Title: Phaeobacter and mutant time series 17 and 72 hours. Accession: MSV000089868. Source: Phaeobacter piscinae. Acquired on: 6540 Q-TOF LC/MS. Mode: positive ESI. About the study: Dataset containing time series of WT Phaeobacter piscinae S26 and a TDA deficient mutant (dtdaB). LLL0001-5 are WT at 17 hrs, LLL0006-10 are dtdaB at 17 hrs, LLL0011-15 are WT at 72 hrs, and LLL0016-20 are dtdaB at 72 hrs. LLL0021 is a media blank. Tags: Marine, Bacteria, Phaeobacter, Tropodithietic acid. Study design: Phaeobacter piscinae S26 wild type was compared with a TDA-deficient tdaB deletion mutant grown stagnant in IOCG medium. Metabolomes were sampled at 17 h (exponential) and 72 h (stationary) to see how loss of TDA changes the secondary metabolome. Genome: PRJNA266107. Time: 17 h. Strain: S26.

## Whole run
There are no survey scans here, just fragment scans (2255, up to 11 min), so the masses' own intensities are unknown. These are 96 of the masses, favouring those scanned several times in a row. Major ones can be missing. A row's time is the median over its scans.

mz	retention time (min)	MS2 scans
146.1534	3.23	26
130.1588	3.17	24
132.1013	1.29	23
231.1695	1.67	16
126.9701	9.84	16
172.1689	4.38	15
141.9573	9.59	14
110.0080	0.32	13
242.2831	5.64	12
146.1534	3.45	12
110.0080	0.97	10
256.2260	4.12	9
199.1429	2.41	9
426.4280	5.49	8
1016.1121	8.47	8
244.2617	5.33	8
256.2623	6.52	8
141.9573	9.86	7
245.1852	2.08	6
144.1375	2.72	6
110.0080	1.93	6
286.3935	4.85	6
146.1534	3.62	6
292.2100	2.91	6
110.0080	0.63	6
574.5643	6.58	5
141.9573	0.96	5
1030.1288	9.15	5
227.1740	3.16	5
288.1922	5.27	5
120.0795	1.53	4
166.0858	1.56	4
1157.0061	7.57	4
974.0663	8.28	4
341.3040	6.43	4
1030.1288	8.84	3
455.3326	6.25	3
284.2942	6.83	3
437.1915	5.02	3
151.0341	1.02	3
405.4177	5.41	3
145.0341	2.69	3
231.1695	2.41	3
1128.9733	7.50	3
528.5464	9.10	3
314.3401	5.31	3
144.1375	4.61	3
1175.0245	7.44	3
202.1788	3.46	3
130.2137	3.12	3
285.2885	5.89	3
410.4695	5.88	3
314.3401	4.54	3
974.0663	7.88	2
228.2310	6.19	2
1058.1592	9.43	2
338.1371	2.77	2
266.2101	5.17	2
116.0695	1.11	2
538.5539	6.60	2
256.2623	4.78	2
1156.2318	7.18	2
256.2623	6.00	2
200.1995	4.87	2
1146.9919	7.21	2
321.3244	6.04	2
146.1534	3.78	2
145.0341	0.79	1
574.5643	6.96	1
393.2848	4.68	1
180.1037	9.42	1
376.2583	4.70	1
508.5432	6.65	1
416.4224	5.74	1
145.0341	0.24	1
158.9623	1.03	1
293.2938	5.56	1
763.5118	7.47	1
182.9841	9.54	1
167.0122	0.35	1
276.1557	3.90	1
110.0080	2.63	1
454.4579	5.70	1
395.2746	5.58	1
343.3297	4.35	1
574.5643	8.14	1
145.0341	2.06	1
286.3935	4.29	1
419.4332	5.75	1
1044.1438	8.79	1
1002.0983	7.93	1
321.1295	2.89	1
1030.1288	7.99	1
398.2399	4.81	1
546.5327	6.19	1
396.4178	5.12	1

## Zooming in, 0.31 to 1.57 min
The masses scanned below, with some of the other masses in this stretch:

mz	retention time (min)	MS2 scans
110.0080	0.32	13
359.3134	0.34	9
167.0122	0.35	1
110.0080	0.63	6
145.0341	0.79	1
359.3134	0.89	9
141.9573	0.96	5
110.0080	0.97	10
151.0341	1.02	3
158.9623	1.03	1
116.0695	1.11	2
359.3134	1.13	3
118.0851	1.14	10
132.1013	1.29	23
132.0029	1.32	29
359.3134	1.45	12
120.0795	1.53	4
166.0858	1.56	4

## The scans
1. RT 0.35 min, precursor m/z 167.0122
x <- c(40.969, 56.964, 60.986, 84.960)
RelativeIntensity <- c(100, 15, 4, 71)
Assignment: Likely inorganic or metal-containing ion. (p = 0.80)

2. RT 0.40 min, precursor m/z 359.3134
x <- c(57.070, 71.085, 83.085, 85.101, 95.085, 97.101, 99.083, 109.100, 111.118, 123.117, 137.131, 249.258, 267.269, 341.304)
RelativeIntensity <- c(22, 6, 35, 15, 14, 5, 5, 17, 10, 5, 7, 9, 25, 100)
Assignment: Level 3: C21H42O4 | [M+H]+ | MG 18:0 or isomer. (monoacylglycerol).
Peaks: m/z 341.304 C21H41O3+ (H2O lost); m/z 267.269 C18H35O+ (C3H8O3 lost); m/z 249.258 C18H33+; m/z 137.131 C10H17+; m/z 123.117 C9H15+; m/z 111.118 C8H15+; m/z 109.100 C8H13+; m/z 97.101 C7H13+; m/z 95.085 C7H11+; m/z 85.101 C6H13+; m/z 83.085 C6H11+; m/z 71.085 C5H11+; m/z 57.070 C4H9+

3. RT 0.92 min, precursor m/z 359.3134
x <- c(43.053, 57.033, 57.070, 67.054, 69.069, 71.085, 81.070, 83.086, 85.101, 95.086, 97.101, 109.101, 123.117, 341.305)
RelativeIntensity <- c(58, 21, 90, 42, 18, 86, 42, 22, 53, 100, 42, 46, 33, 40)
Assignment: [M+H]+ of MG 18:0, C21H42O4; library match, given at the level the spectrum supports. Compound class: monoacylglycerol.
Peaks: m/z 341.305 C21H41O3+ (H2O lost); m/z 123.117 C9H15+; m/z 109.101 C8H13+; m/z 97.101 C7H13+; m/z 95.086 C7H11+; m/z 85.101 C6H13+; m/z 83.086 C6H11+; m/z 81.070 C6H9+; m/z 71.085 C5H11+; m/z 69.069 C5H9+; m/z 67.054 C5H7+; m/z 57.070 C4H9+; m/z 57.033 C3H5O+

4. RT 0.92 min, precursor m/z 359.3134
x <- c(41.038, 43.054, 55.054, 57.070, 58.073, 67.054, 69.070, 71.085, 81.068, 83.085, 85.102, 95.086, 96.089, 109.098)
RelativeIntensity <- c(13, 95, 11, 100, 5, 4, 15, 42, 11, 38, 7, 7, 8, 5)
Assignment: Likely formula C21H42O4 ([M+H]+, ion C21H43O4+). (p = 0.99). Class: Glycerolipids.
Peaks: m/z 95.086 C7H11+; m/z 85.102 C6H13+; m/z 83.085 C6H11+; m/z 71.085 C5H11+; m/z 69.070 C5H9+; m/z 67.054 C5H7+; m/z 57.070 C4H9+; m/z 55.054 C4H7+; m/z 43.054 C3H7+; m/z 41.038 C3H5+

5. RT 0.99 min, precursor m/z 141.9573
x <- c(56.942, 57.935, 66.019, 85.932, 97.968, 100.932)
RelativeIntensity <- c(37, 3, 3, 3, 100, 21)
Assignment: Likely inorganic or metal-containing ion. (p = 0.80)

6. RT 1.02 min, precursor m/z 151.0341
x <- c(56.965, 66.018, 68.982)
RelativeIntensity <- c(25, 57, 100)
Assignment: Likely inorganic or metal-containing ion. A better scan would help confirm this. (p = 0.72)

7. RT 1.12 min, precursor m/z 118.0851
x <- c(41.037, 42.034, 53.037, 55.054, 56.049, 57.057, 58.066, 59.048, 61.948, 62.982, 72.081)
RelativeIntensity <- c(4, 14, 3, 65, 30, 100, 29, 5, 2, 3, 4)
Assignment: Ion formula C5H12NO2+; adduct and structure open. (p = 0.92).
Peaks: m/z 72.081 C4H10N+ (CH2O2 lost); m/z 59.048 C3H7O+ (C2H5NO lost); m/z 58.066 C3H8N+ (C2H4O2 lost); m/z 56.049 C3H6N+ (C2H6O2 lost); m/z 55.054 C4H7+ (CH5NO2 lost); m/z 42.034 C2H4N+ (C3H8O2 lost)

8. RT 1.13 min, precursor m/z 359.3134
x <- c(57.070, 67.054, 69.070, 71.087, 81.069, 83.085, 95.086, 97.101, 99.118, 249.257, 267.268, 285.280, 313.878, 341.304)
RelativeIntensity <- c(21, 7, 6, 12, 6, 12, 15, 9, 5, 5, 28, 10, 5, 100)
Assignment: Likely formula C21H42O4 ([M+H]+, ion C21H43O4+). (p = 0.97). Class: Glycerolipids.
Peaks: m/z 341.304 C21H41O3+ (H2O lost); m/z 285.280 C18H37O2+ (C3H6O2 lost); m/z 267.268 C18H35O+ (C3H8O3 lost); m/z 249.257 C18H33+; m/z 99.118 C7H15+; m/z 97.101 C7H13+; m/z 95.086 C7H11+; m/z 83.085 C6H11+; m/z 71.087 C5H11+; m/z 69.070 C5H9+; m/z 67.054 C5H7+; m/z 57.070 C4H9+

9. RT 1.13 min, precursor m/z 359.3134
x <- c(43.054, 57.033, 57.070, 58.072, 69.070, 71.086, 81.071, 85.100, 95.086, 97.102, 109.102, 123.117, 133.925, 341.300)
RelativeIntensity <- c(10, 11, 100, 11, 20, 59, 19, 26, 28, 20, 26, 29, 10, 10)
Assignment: Tentative: MG 18:0 (C21H42O4, [M+H]+). Class: monoacylglycerol.
Peaks: m/z 123.117 C9H15+; m/z 109.102 C8H13+; m/z 97.102 C7H13+; m/z 95.086 C7H11+; m/z 85.100 C6H13+; m/z 71.086 C5H11+; m/z 69.070 C5H9+; m/z 57.070 C4H9+; m/z 57.033 C3H5O+

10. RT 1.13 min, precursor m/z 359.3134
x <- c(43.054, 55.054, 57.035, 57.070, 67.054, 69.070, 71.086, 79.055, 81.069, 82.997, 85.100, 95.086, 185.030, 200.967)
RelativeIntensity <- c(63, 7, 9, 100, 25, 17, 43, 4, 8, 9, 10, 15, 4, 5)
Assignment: Likely formula C21H42O4 ([M+H]+, ion C21H43O4+). (p = 0.98). Class: Glycerolipids.
Peaks: m/z 95.086 C7H11+; m/z 85.100 C6H13+; m/z 81.069 C6H9+; m/z 71.086 C5H11+; m/z 69.070 C5H9+; m/z 67.054 C5H7+; m/z 57.070 C4H9+; m/z 55.054 C4H7+; m/z 43.054 C3H7+

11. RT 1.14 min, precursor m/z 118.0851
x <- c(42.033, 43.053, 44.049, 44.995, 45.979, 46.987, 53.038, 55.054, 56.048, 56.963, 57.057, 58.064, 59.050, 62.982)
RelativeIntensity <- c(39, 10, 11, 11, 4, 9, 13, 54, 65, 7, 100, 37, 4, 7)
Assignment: Ion formula C5H12NO2+; adduct and structure open. (p = 0.92).
Peaks: m/z 59.050 C3H7O+ (C2H5NO lost); m/z 58.064 C3H8N+ (C2H4O2 lost); m/z 56.048 C3H6N+ (C2H6O2 lost); m/z 55.054 C4H7+ (CH5NO2 lost); m/z 53.038 C4H5+; m/z 44.049 C2H6N+ (C3H6O2 lost); m/z 43.053 C3H7+ (C2H5NO2 lost); m/z 42.033 C2H4N+ (C3H8O2 lost)

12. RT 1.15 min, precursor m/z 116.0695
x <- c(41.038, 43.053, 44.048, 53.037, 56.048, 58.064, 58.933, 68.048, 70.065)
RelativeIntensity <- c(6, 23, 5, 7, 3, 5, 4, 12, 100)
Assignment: Neutral formula C5H9NO2 ([M+H]+); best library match Proline, SMILES O=C(O)C1CCCN1. Belongs to Organic acids and derivatives / Carboxylic acids and derivatives.
Peaks: m/z 70.065 C4H8N+ pyrrolinium (proline/pyrrolidine immonium); m/z 68.048 C4H6N+ (CH4O2 lost); m/z 43.053 C3H7+ (C2H3NO2 lost); m/z 41.038 C3H5+ (C2H5NO2 lost)

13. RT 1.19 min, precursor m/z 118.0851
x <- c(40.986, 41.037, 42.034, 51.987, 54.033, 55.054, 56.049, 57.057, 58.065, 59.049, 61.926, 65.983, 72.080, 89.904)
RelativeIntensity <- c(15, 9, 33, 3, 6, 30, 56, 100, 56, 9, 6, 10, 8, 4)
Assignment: Ion formula C5H12NO2+; adduct and structure open. (p = 0.92).
Peaks: m/z 72.080 C4H10N+ (CH2O2 lost); m/z 59.049 C3H7O+ (C2H5NO lost); m/z 58.065 C3H8N+ (C2H4O2 lost); m/z 56.049 C3H6N+ (C2H6O2 lost); m/z 55.054 C4H7+ (CH5NO2 lost); m/z 54.033 C3H4N+; m/z 42.034 C2H4N+ (C3H8O2 lost)

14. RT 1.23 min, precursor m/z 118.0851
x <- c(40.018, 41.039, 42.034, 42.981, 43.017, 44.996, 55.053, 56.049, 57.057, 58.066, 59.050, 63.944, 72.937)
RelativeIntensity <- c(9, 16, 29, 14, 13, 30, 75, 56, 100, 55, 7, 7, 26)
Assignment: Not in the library, but it fragments like 2-aminobutyric acid (CCC(N)C(=O)O) offset by +14.0157 = +CH2. 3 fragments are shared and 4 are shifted. Ion C5H12NO2+, neutral C5H11NO2. Suggests one more CH2 (methylated form or homolog). The formula is firmer than the structure.
Peaks: m/z 59.050 C3H7O+ (C2H5NO lost); m/z 58.066 C3H8N+ (C2H4O2 lost); m/z 56.049 C3H6N+ (C2H6O2 lost); m/z 55.053 C4H7+ (CH5NO2 lost); m/z 44.996 CHO2+ (C4H11N lost); m/z 43.017 C2H3O+ (C3H9NO lost); m/z 42.034 C2H4N+ (C3H8O2 lost); m/z 41.039 C3H5+ (C2H7NO2 lost)

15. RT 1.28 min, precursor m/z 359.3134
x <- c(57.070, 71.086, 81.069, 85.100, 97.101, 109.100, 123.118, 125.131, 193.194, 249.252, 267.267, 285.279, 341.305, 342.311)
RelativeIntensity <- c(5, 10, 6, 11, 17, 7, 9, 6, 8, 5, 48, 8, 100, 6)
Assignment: C21H42O4, [M+H]+: MG 18:0 or an isomer (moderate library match). Compound class: monoacylglycerol.
Peaks: m/z 341.305 C21H41O3+ (H2O lost); m/z 285.279 C18H37O2+ (C3H6O2 lost); m/z 267.267 C18H35O+ (C3H8O3 lost); m/z 123.118 C9H15+; m/z 109.100 C8H13+; m/z 97.101 C7H13+; m/z 85.100 C6H13+; m/z 81.069 C6H9+; m/z 71.086 C5H11+; m/z 57.070 C4H9+

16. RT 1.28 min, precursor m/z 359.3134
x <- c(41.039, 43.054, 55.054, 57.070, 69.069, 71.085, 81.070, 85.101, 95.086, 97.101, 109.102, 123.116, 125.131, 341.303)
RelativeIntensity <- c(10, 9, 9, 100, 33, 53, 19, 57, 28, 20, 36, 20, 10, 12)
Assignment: [M+H]+ of MG 18:0, C21H42O4; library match, given at the level the spectrum supports. (monoacylglycerol).
Peaks: m/z 341.303 C21H41O3+ (H2O lost); m/z 123.116 C9H15+; m/z 109.102 C8H13+; m/z 97.101 C7H13+; m/z 95.086 C7H11+; m/z 85.101 C6H13+; m/z 81.070 C6H9+; m/z 71.085 C5H11+; m/z 69.069 C5H9+; m/z 57.070 C4H9+; m/z 55.054 C4H7+

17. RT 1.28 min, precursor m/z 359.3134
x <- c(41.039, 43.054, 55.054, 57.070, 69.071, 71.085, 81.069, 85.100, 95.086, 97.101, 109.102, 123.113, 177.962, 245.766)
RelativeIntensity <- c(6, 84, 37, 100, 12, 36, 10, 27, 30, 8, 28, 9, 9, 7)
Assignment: Likely formula C21H42O4 ([M+H]+, ion C21H43O4+). (p = 0.97). Class: Glycerolipids.
Peaks: m/z 109.102 C8H13+; m/z 97.101 C7H13+; m/z 95.086 C7H11+; m/z 85.100 C6H13+; m/z 81.069 C6H9+; m/z 71.085 C5H11+; m/z 57.070 C4H9+; m/z 55.054 C4H7+; m/z 43.054 C3H7+; m/z 41.039 C3H5+

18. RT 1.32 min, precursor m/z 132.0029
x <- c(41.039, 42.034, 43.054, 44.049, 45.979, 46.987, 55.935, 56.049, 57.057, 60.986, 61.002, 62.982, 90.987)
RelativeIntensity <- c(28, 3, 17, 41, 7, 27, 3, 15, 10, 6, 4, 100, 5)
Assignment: Reads as salt cluster ion (C3H4NO2Na2+). A better scan would help confirm this. (p = 0.95)

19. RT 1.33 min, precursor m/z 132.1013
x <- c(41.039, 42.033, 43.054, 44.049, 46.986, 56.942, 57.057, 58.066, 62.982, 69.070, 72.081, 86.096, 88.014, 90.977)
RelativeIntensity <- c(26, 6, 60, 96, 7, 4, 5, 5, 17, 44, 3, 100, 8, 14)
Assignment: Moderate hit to Leucine, CC(C)CC(N)C(=O)O; C6H13NO2 as [M+H]+. The formula is firmer than the structure. Belongs to Organic acids and derivatives / Carboxylic acids and derivatives.
Peaks: m/z 86.096 C5H12N+ (CH2O2 lost); m/z 69.070 C5H9+ (CH5NO2 lost); m/z 44.049 C2H6N+ (C4H8O2 lost); m/z 43.054 C3H7+ (C3H7NO2 lost); m/z 41.039 C3H5+ (C3H9NO2 lost)

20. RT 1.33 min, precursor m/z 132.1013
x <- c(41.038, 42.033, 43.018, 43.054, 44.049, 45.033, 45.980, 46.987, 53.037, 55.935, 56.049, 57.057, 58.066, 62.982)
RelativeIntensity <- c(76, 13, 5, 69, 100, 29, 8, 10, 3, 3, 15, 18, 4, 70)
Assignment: Tentatively Leucine, CC(C)CC(N)C(=O)O or a related isomer (C6H13NO2, [M+H]+). (p = 0.60). Class: Carboxylic acids and derivatives. A better scan would help confirm this.
Peaks: m/z 58.066 C3H8N+ (C3H6O2 lost); m/z 56.049 C3H6N+ (C3H8O2 lost); m/z 45.033 C2H5O+ (C4H9NO lost); m/z 44.049 C2H6N+ (C4H8O2 lost); m/z 43.054 C3H7+ (C3H7NO2 lost); m/z 43.018 C2H3O+ (C4H11NO lost); m/z 42.033 C2H4N+ (C4H10O2 lost); m/z 41.038 C3H5+ (C3H9NO2 lost)

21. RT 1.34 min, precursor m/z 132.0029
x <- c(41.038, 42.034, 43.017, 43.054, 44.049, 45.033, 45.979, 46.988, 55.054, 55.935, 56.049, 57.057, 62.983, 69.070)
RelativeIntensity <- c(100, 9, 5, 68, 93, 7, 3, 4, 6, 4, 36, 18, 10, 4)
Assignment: Reads as salt cluster ion (C3H4NO2Na2+). A better scan would help confirm this. (p = 0.95)

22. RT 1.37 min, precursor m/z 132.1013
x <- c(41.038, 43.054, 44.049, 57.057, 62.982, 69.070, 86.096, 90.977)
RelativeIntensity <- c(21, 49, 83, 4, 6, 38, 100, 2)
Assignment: C6H13NO2, [M+H]+: Leucine or an isomer (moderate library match). CC(C)CC(N)C(=O)O Ambiguous: Isoleucine (CCC(C)C(N)C(=O)O) fits too. Class: Organic acids and derivatives / Carboxylic acids and derivatives.
Peaks: m/z 86.096 C5H12N+ (CH2O2 lost); m/z 69.070 C5H9+ (CH5NO2 lost); m/z 44.049 C2H6N+ (C4H8O2 lost); m/z 43.054 C3H7+ (C3H7NO2 lost); m/z 41.038 C3H5+ (C3H9NO2 lost)

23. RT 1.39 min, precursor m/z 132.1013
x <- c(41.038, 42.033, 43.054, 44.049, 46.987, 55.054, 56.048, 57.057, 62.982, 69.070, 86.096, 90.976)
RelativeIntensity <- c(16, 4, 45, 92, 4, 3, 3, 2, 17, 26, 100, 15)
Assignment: [M+H]+ of C6H13NO2. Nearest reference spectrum Leucine, CC(C)CC(N)C(=O)O; the fit is partial, so an isomer is as likely. Alternative with the same formula: Isoleucine (CCC(C)C(N)C(=O)O). Belongs to Organic acids and derivatives > Carboxylic acids and derivatives.
Peaks: m/z 86.096 C5H12N+ (CH2O2 lost); m/z 69.070 C5H9+ (CH5NO2 lost); m/z 44.049 C2H6N+ (C4H8O2 lost); m/z 43.054 C3H7+ (C3H7NO2 lost); m/z 41.038 C3H5+ (C3H9NO2 lost)

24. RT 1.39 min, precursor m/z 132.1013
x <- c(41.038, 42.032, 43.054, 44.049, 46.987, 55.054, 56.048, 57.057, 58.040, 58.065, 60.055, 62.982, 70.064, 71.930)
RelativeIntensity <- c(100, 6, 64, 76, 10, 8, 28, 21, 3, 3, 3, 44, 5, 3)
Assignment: Likely formula C6H13NO2 ([M+H]+, ion C6H14NO2+). (p = 0.84).
Structure candidates for C6H13NO2 [M+H]+, most likely first: 0.15 Leucine, CC(C)CC(N)C(=O)O; 0.06 Norleucine, CCCCC(N)C(=O)O; 0.79 other
Peaks: m/z 70.064 C4H8N+ (C2H6O2 lost); m/z 56.048 C3H6N+ (C3H8O2 lost); m/z 55.054 C4H7+ (C2H7NO2 lost); m/z 44.049 C2H6N+ (C4H8O2 lost); m/z 43.054 C3H7+ (C3H7NO2 lost); m/z 41.038 C3H5+ (C3H9NO2 lost)

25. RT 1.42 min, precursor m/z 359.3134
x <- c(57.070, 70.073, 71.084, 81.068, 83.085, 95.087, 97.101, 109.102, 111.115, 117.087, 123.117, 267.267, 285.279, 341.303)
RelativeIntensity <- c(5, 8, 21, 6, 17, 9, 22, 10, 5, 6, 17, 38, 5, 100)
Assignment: Tentative: MG 18:0 (C21H42O4, [M+H]+). Class: monoacylglycerol.
Peaks: m/z 341.303 C21H41O3+ (H2O lost); m/z 285.279 C18H37O2+ (C3H6O2 lost); m/z 267.267 C18H35O+ (C3H8O3 lost); m/z 123.117 C9H15+; m/z 109.102 C8H13+; m/z 97.101 C7H13+; m/z 83.085 C6H11+; m/z 57.070 C4H9+

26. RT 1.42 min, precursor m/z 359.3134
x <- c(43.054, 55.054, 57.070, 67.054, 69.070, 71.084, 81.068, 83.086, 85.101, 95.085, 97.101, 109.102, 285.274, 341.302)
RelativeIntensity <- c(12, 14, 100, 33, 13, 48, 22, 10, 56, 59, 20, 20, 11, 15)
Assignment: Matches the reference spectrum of MG 18:0: C21H42O4, ion [M+H]+. Branching and the place of the chain on the backbone are not determined. Belongs to monoacylglycerol.
Peaks: m/z 341.302 C21H41O3+ (H2O lost); m/z 109.102 C8H13+; m/z 97.101 C7H13+; m/z 95.085 C7H11+; m/z 85.101 C6H13+; m/z 83.086 C6H11+; m/z 71.084 C5H11+; m/z 69.070 C5H9+; m/z 67.054 C5H7+; m/z 57.070 C4H9+; m/z 55.054 C4H7+

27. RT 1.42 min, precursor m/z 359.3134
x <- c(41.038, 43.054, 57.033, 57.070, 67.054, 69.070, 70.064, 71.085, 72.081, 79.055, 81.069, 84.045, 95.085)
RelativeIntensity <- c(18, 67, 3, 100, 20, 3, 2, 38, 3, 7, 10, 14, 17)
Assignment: Likely formula C21H42O4 ([M+H]+, ion C21H43O4+). (p = 0.98). Class: Glycerolipids.
Peaks: m/z 95.085 C7H11+; m/z 81.069 C6H9+; m/z 79.055 C6H7+; m/z 71.085 C5H11+; m/z 67.054 C5H7+; m/z 57.070 C4H9+; m/z 43.054 C3H7+; m/z 41.038 C3H5+

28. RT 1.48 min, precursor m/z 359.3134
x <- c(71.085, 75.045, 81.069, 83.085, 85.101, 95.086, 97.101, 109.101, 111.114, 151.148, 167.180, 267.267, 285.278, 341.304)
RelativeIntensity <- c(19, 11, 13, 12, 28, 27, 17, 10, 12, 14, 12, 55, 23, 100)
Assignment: [M+H]+ of C21H42O4. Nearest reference: MG 18:0; the fit is partial. Class: monoacylglycerol.
Peaks: m/z 341.304 C21H41O3+ (H2O lost); m/z 285.278 C18H37O2+ (C3H6O2 lost); m/z 267.267 C18H35O+ (C3H8O3 lost); m/z 151.148 C11H19+; m/z 109.101 C8H13+; m/z 97.101 C7H13+; m/z 95.086 C7H11+; m/z 85.101 C6H13+; m/z 83.085 C6H11+; m/z 81.069 C6H9+; m/z 75.045 C3H7O2+; m/z 71.085 C5H11+

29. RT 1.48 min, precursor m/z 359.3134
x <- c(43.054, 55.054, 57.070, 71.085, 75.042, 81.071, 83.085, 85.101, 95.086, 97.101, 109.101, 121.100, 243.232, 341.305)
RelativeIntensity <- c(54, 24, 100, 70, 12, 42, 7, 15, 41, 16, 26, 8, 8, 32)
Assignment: Likely formula C21H42O4 ([M+H]+, ion C21H43O4+). (p = 0.96). Class: Glycerolipids.
Peaks: m/z 341.305 C21H41O3+ (H2O lost); m/z 243.232 C15H31O2+ (C6H12O2 lost); m/z 121.100 C9H13+; m/z 109.101 C8H13+; m/z 97.101 C7H13+; m/z 95.086 C7H11+; m/z 85.101 C6H13+; m/z 83.085 C6H11+; m/z 81.071 C6H9+; m/z 71.085 C5H11+; m/z 57.070 C4H9+; m/z 55.054 C4H7+; m/z 43.054 C3H7+

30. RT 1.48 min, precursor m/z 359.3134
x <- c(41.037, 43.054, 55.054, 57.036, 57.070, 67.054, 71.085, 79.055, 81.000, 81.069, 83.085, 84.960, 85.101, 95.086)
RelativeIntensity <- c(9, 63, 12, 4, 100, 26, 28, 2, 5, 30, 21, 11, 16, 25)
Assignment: Likely formula C21H42O4 ([M+H]+, ion C21H43O4+). (p = 0.99). Class: Glycerolipids.
Peaks: m/z 95.086 C7H11+; m/z 85.101 C6H13+; m/z 83.085 C6H11+; m/z 81.069 C6H9+; m/z 71.085 C5H11+; m/z 67.054 C5H7+; m/z 57.070 C4H9+; m/z 55.054 C4H7+; m/z 43.054 C3H7+

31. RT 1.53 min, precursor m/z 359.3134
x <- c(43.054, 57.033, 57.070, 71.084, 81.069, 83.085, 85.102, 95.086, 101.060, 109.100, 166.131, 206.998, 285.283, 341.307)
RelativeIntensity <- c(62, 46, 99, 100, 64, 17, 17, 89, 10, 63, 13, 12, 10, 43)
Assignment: C21H42O4, [M+H]+: MG 18:0 or an isomer (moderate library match). Class: monoacylglycerol.
Peaks: m/z 95.086 C7H11+; m/z 85.102 C6H13+; m/z 83.085 C6H11+; m/z 81.069 C6H9+; m/z 71.084 C5H11+; m/z 57.070 C4H9+; m/z 57.033 C3H5O+

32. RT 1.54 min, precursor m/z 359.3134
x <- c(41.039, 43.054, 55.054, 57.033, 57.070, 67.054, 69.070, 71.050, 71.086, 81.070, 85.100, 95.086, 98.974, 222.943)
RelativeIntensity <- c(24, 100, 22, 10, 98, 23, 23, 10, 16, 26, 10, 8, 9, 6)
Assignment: Likely formula C21H42O4 ([M+H]+, ion C21H43O4+). (p = 0.99). Class: Glycerolipids.
Peaks: m/z 95.086 C7H11+; m/z 85.100 C6H13+; m/z 81.070 C6H9+; m/z 71.086 C5H11+; m/z 69.070 C5H9+; m/z 67.054 C5H7+; m/z 57.070 C4H9+; m/z 57.033 C3H5O+; m/z 55.054 C4H7+; m/z 43.054 C3H7+; m/z 41.039 C3H5+

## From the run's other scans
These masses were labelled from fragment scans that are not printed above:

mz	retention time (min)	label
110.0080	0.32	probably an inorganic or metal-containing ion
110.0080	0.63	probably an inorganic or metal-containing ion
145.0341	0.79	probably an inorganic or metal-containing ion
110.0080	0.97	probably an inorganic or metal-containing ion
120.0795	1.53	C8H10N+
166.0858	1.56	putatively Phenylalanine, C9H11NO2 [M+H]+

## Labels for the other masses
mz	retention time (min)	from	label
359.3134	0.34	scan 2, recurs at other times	tentatively MG 18:0 or an isomer, C21H42O4 [M+H]+ (perhaps background, or a peak's tail)
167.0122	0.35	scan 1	probably an inorganic or metal-containing ion
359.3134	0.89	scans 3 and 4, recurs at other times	putatively MG 18:0, C21H42O4 [M+H]+ (perhaps background, or a peak's tail)
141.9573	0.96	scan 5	probably an inorganic or metal-containing ion
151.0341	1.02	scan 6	probably an inorganic or metal-containing ion
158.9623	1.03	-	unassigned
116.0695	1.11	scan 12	putatively Proline, C5H9NO2 [M+H]+
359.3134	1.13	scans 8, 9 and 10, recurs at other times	tentatively MG 18:0 or an isomer, C21H42O4 [M+H]+ (perhaps background, or a peak's tail)
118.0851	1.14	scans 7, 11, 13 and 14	C5H12NO2+
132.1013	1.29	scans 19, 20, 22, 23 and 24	tentatively Leucine or an isomer, C6H13NO2 [M+H]+
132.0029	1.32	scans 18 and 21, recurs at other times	probably a salt cluster ion (perhaps background, or a peak's tail)
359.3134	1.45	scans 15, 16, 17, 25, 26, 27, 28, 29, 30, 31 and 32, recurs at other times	putatively MG 18:0, C21H42O4 [M+H]+ (perhaps background, or a peak's tail)